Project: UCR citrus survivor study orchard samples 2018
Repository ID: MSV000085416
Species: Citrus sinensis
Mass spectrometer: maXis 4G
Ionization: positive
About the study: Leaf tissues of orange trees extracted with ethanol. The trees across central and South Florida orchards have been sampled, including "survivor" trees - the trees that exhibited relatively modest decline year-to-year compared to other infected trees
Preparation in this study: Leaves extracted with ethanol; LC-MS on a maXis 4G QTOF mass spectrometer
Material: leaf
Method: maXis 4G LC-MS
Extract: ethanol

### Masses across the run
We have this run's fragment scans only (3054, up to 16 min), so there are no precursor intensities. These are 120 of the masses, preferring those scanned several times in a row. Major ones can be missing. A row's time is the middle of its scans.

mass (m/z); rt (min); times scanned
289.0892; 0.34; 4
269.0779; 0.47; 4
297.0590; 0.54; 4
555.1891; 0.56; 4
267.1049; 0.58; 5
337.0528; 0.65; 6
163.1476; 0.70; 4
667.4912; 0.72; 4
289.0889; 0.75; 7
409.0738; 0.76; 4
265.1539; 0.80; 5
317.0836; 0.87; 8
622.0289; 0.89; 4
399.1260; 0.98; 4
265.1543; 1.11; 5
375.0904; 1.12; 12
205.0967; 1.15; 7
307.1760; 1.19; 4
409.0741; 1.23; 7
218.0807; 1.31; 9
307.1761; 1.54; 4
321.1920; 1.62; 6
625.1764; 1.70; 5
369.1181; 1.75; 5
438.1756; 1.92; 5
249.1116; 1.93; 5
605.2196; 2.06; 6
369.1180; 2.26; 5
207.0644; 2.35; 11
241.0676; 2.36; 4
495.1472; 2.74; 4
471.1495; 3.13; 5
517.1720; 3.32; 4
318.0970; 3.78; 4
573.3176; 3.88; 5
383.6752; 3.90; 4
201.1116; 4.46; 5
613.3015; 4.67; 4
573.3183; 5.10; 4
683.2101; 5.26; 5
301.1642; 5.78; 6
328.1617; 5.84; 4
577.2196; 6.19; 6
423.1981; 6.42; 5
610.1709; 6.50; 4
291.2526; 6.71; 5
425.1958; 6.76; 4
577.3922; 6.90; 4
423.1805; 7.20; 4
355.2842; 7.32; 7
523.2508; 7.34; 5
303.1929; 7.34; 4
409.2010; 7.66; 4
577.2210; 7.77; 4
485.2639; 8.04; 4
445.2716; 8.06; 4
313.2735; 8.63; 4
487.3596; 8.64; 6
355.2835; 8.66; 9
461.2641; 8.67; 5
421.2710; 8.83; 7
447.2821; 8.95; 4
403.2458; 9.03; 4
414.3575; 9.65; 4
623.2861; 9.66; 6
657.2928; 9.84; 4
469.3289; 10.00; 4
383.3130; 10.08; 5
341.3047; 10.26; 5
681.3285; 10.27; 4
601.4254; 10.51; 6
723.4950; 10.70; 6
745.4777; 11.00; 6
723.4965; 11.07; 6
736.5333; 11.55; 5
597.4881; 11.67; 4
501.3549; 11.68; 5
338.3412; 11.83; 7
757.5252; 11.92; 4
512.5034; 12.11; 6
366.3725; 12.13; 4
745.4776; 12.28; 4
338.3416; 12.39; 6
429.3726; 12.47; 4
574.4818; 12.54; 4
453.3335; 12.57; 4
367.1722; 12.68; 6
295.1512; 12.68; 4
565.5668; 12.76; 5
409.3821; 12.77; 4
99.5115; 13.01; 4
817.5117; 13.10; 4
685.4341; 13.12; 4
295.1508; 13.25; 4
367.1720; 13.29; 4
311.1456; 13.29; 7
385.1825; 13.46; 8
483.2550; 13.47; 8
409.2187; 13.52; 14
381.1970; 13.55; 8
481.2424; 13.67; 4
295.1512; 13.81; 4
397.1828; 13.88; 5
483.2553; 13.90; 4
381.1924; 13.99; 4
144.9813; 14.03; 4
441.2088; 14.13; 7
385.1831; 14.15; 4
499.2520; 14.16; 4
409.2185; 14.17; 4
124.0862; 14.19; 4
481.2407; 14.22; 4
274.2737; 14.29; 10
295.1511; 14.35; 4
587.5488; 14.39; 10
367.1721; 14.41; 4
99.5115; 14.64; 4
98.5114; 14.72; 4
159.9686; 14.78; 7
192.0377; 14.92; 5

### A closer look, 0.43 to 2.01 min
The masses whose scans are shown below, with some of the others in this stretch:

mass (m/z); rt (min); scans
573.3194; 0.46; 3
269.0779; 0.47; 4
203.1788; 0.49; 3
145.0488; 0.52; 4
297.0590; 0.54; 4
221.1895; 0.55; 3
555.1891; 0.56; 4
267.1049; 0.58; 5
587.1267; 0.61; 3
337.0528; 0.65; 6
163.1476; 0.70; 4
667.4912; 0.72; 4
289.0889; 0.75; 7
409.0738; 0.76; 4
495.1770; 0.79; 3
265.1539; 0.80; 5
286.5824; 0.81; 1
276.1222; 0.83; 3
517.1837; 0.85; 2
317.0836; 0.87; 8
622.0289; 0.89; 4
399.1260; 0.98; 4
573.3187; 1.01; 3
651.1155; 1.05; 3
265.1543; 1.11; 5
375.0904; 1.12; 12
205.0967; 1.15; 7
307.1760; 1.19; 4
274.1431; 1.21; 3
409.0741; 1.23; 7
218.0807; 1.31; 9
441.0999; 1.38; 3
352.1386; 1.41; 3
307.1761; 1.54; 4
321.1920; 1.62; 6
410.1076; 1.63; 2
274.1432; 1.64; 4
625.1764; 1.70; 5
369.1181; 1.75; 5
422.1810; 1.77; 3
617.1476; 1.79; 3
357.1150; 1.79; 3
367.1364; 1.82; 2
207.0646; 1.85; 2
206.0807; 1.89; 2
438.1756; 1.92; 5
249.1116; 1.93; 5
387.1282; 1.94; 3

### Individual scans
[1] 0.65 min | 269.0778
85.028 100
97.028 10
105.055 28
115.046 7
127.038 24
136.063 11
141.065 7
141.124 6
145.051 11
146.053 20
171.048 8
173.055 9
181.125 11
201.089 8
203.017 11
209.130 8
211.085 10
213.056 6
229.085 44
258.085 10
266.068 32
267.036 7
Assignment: Low-mass fragments fit 173.055 C6H9N2O4+, 141.065 C6H9N2O2+, 97.028 C5H5O2+, 85.028 C4H5O2+. Formula: undetermined. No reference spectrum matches.

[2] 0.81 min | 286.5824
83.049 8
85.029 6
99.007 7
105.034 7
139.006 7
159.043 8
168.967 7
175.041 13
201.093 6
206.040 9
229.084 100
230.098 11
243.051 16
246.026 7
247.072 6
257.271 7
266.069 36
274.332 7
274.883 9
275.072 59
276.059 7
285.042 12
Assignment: Low-mass fragments fit 85.029 C4H5O2+, 83.049 C5H7O+. Formula: undetermined. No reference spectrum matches.

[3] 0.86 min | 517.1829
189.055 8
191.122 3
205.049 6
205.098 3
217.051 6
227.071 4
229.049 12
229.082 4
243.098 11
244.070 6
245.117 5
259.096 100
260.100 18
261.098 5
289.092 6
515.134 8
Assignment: Best ion formula, uncertain: C30H29O8+. A better scan would help confirm this. (p = 0.67).
Peak assignments: 205.049 C11H9O4+ | 229.049 C13H9O4+ | 245.117 C15H17O3+ | 259.096 C15H15O4+

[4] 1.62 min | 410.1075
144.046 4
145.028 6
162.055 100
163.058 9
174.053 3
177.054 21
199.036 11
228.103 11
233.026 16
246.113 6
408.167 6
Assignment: Likely formula C18H19NO10 ([M+H]+, ion C18H20NO10+). (p = 0.91).
Peak assignments: 145.028 C9H5O2+ | 162.055 C9H8NO2+ | 177.054 C10H9O3+

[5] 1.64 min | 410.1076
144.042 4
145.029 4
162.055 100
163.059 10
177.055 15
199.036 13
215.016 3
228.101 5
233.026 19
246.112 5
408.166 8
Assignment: Likely formula C18H19NO10 ([M+H]+, ion C18H20NO10+). (p = 0.91).
Peak assignments: 162.055 C9H8NO2+ | 228.101 C14H14NO2+ | 246.112 C14H16NO3+

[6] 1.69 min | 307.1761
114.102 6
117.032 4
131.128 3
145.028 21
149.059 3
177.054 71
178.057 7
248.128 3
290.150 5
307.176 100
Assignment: Level 2: Feruloyl agmatine | C15H22N4O3 | [M+H]+ | COc1cc(C=CC(=O)NCCCCN=C(N)N)ccc1O. Belongs to Phenylpropanoids and polyketides > Cinnamic acids and derivatives.
Peak assignments: 114.102 C5H12N3+ (piece *CCCCN=C(N)N) | 131.128 C5H15N4+ (piece *NCCCCN=C(N)N) | 145.028 C9H5O2+ | 149.059 C9H9O2+ (piece *C=Cc1ccc(O)c(OC)c1) | 177.054 C10H9O3+ feruloyl acylium | 248.128 C14H18NO3+ (piece *CCCCNC(=O)C=Cc1ccc(O)c(OC)c1) | 307.176 C15H23N4O3+ precursor

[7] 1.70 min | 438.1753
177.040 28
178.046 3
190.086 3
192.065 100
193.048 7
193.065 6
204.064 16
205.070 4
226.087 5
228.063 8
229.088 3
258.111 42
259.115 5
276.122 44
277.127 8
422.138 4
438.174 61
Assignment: Likely formula C21H27NO9 ([M+H]+, ion C21H28NO9+). (p = 0.91).
Peak assignments: 177.040 C9H7NO3+• | 192.065 C10H10NO3+ | 204.064 C11H10NO3+ | 258.111 C15H16NO3+ | 276.122 C15H18NO4+ | 438.174 C21H28NO9+ precursor

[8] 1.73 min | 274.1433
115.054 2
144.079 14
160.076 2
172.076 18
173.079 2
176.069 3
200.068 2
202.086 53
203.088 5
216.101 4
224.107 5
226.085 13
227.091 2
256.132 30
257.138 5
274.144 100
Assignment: Likely formula C16H19NO3 ([M+H]+, ion C16H20NO3+). (p = 0.93). Class: Quinolines and derivatives.
Structure candidates, most likely first: 14% COc1c(CC2OC2(C)C)c(=O)n(C)c2ccccc12 as [M+H]+ | 11% Edulinine, COc1c(CC(O)C(C)(C)O)c(=O)n(C)c2ccccc12 as [M+H-H2O]+ | 11% Orijanone, COc1c(CC(=O)C(C)C)c(=O)n(C)c2ccccc12 as [M+H]+ | 6% COc1c2c(nc3c(C)cccc13)OC(C(C)(C)O)C2 as [M+H]+ (in silico) | 58% something else
Peak assignments: 144.079 C10H10N+ | 172.076 C11H10NO+ | 202.086 C12H12NO2+ (C4H8O lost) | 216.101 C13H14NO2+ (C3H6O lost) | 224.107 C15H14NO+ | 226.085 C14H12NO2+ | 256.132 C16H18NO2+ (H2O lost) | 274.144 C16H20NO3+ precursor

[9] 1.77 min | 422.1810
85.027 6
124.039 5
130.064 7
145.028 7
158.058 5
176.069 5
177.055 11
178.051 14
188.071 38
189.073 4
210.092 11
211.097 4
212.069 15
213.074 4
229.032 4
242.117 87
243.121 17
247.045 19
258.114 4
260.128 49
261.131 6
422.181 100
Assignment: Likely formula C21H27NO8 ([M+H]+, ion C21H28NO8+). (p = 0.90). Class: Quinolines and derivatives.
Structure candidates for C21H27NO8 [M+H]+, most likely first: 12% COc1c2c(nc3ccccc13)OC(C)(C)C(OC1OC(CO)C(O)C(O)C1O)C2 (in silico) | 88% something else
Peak assignments: 124.039 C6H6NO2+ | 130.064 C9H8N+ | 145.028 C9H5O2+ | 158.058 C10H8NO+ | 177.055 C10H9O3+ | 188.071 C11H10NO2+ | 242.117 C15H16NO2+ | 247.045 C9H11O8+ | 260.128 C15H18NO3+ | 422.181 C21H28NO8+ precursor

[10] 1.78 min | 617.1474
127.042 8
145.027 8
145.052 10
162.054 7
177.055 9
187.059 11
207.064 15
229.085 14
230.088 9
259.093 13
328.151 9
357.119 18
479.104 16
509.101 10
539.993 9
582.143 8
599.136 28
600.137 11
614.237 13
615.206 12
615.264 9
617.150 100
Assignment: Precursor loses H2O to 599.136. Formula: undetermined. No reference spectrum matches.

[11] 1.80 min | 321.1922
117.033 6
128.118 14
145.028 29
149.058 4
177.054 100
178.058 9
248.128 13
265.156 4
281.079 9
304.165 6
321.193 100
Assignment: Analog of Feruloyl agmatine (COc1cc(C=CC(=O)NCCCCN=C(N)N)ccc1O); mass difference +14.0157, +CH2. 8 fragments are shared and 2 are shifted. Formula C16H24N4O3, [M+H]+. Suggests one more CH2 (methylated form or homolog). The link is tentative.
Peak assignments: 117.033 C8H5O+ | 128.118 C6H14N3+ | 145.028 C9H5O2+ | 149.058 C9H9O2+ | 177.054 C10H9O3+ | 248.128 C14H18NO3+ (C2H7N3 lost) | 304.165 C16H22N3O3+ (NH3 lost) | 321.193 C16H25N4O3+ precursor

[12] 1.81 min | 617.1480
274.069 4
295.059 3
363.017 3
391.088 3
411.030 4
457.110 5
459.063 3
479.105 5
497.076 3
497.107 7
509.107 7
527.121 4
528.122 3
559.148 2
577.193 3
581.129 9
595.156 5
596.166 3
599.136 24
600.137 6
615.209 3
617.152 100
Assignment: Level 4: C20H22F2N10O11 | [M+H]+.
Peak assignments: 411.030 C11H6FN9O8+• | 509.107 C17H15F2N10O7+ | 527.121 C16H19N10O11+ (C4H4F2 lost) | 581.129 C20H19F2N10O9+ (2 H2O lost) | 599.136 C20H21F2N10O10+ (H2O lost) | 617.152 C20H23F2N10O11+ precursor

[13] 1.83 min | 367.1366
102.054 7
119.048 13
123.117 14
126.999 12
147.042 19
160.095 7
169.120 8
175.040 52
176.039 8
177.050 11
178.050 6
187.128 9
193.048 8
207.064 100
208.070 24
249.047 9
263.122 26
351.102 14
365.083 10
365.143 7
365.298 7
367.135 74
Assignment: Best ion formula, uncertain: C16H24NaO8+. A better scan would help confirm this. (p = 0.82).
Peak assignments: 119.048 C8H7O+ | 123.117 C9H15+ | 126.999 C3H4NaO4+ | 147.042 C7H8NaO2+ | 193.048 C10H9O4+ | 207.064 C11H11O4+ | 351.102 C15H20NaO8+ (CH4 lost) | 367.135 C16H24NaO8+ precursor

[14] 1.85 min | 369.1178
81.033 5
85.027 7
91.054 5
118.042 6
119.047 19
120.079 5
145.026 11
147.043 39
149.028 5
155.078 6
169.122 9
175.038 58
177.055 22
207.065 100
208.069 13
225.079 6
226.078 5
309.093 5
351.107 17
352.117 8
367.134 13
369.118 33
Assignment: Likely formula C17H20O9 ([M+H]+, ion C17H21O9+). A better scan would help confirm this. (p = 0.77).
Peak assignments: 81.033 C5H5O+ | 85.027 C4H5O2+ | 91.054 C7H7+ | 147.043 C9H7O2+ | 169.122 C10H17O2+ | 175.038 C10H7O3+ | 207.065 C11H11O4+ | 369.118 C17H21O9+ precursor

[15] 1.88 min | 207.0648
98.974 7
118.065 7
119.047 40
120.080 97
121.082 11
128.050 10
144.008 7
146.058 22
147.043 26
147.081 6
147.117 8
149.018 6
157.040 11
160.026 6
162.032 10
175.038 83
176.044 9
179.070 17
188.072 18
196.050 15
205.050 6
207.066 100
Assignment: Precursor loses CO to 179.070, CH4O to 175.038, C2H4O2 to 147.043. Formula: undetermined. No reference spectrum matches.

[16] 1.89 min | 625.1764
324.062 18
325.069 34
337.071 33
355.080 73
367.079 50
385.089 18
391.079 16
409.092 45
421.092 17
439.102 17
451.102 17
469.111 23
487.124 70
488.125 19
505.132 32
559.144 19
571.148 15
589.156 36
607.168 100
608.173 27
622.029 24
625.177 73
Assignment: Composition C28H33O16+; not identified further. A better scan would help confirm this.

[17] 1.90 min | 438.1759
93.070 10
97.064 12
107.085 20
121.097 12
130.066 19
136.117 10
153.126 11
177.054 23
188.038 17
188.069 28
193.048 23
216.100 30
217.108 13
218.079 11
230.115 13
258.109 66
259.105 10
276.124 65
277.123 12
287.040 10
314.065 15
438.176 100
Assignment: Composition C21H28NO9+; not identified further. A better scan would help confirm this.

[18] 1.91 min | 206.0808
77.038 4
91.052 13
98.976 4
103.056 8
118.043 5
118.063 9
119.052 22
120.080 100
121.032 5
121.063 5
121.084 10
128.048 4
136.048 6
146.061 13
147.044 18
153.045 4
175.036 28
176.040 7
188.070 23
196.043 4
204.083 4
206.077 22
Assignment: Composition C11H12NO3+; not identified further. A better scan would help confirm this. (p = 0.97).
Peak assignments: 77.038 C6H5+ | 120.080 C8H10N+ (C3H2O3 lost) | 147.044 C9H7O2+ (C2H5NO lost) | 188.070 C11H10NO2+ (H2O lost)

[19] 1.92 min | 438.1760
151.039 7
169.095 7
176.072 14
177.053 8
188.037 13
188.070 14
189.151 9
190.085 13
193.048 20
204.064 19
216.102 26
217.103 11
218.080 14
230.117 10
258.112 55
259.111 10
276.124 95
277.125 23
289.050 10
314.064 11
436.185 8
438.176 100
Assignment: Composition C21H28NO9+; not identified further. A better scan would help confirm this.

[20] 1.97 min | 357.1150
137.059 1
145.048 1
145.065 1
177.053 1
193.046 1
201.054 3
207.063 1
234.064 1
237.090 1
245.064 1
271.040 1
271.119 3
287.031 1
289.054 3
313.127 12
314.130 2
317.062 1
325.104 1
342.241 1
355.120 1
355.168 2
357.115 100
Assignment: Best ion formula, uncertain: C14H22NaO9+.

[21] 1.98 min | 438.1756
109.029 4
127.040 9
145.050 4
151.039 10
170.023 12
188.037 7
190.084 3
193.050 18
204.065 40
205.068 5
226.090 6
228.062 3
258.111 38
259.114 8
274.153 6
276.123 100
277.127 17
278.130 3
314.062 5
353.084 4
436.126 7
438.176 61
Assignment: Likely formula C21H27NO9 ([M+H]+, ion C21H28NO9+). (p = 0.93). Class: Quinolines and derivatives.
Peak assignments: 151.039 C8H7O3+ | 204.065 C11H10NO3+ | 258.111 C15H16NO3+ | 276.123 C15H18NO4+ | 438.176 C21H28NO9+ precursor

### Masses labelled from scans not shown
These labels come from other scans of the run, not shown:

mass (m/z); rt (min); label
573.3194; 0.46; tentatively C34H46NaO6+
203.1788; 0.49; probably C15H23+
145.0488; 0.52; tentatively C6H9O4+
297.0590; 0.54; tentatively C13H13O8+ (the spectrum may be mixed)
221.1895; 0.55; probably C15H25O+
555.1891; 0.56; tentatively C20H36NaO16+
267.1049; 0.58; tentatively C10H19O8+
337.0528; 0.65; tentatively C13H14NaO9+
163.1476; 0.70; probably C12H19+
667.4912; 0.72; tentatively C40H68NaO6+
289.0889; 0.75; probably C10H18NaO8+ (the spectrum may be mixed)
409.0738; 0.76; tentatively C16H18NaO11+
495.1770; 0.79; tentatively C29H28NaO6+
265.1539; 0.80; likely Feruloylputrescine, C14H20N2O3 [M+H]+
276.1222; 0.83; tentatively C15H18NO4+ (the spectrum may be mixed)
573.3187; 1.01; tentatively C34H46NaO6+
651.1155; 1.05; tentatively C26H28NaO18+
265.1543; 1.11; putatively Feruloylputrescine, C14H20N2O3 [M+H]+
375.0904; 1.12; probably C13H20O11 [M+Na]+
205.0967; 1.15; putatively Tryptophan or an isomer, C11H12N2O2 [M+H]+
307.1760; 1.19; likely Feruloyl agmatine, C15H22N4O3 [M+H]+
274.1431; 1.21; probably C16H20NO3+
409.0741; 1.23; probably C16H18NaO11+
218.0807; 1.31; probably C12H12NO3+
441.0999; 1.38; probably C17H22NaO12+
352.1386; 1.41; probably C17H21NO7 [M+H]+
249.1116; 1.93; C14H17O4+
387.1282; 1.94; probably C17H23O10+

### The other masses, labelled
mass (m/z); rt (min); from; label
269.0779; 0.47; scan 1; no label
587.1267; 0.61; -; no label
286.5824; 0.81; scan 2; no label
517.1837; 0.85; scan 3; tentatively C30H29O8+
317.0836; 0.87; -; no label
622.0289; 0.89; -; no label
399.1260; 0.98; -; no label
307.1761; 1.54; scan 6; putatively Feruloyl agmatine, C15H22N4O3 [M+H]+
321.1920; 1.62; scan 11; probably C16H24N4O3 [M+H]+
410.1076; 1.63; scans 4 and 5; probably C18H19NO10 [M+H]+
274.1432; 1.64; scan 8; probably C16H19NO3 [M+H]+
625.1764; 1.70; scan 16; probably C28H33O16+
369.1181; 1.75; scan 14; probably C17H20O9 [M+H]+
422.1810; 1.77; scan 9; probably C21H27NO8 [M+H]+
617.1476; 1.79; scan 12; probably C20H22F2N10O11 [M+H]+
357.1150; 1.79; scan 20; tentatively C14H22NaO9+
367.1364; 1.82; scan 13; tentatively C16H24NaO8+
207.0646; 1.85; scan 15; no label
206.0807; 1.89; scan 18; probably C11H12NO3+
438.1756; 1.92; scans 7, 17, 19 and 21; probably C21H27NO9 [M+H]+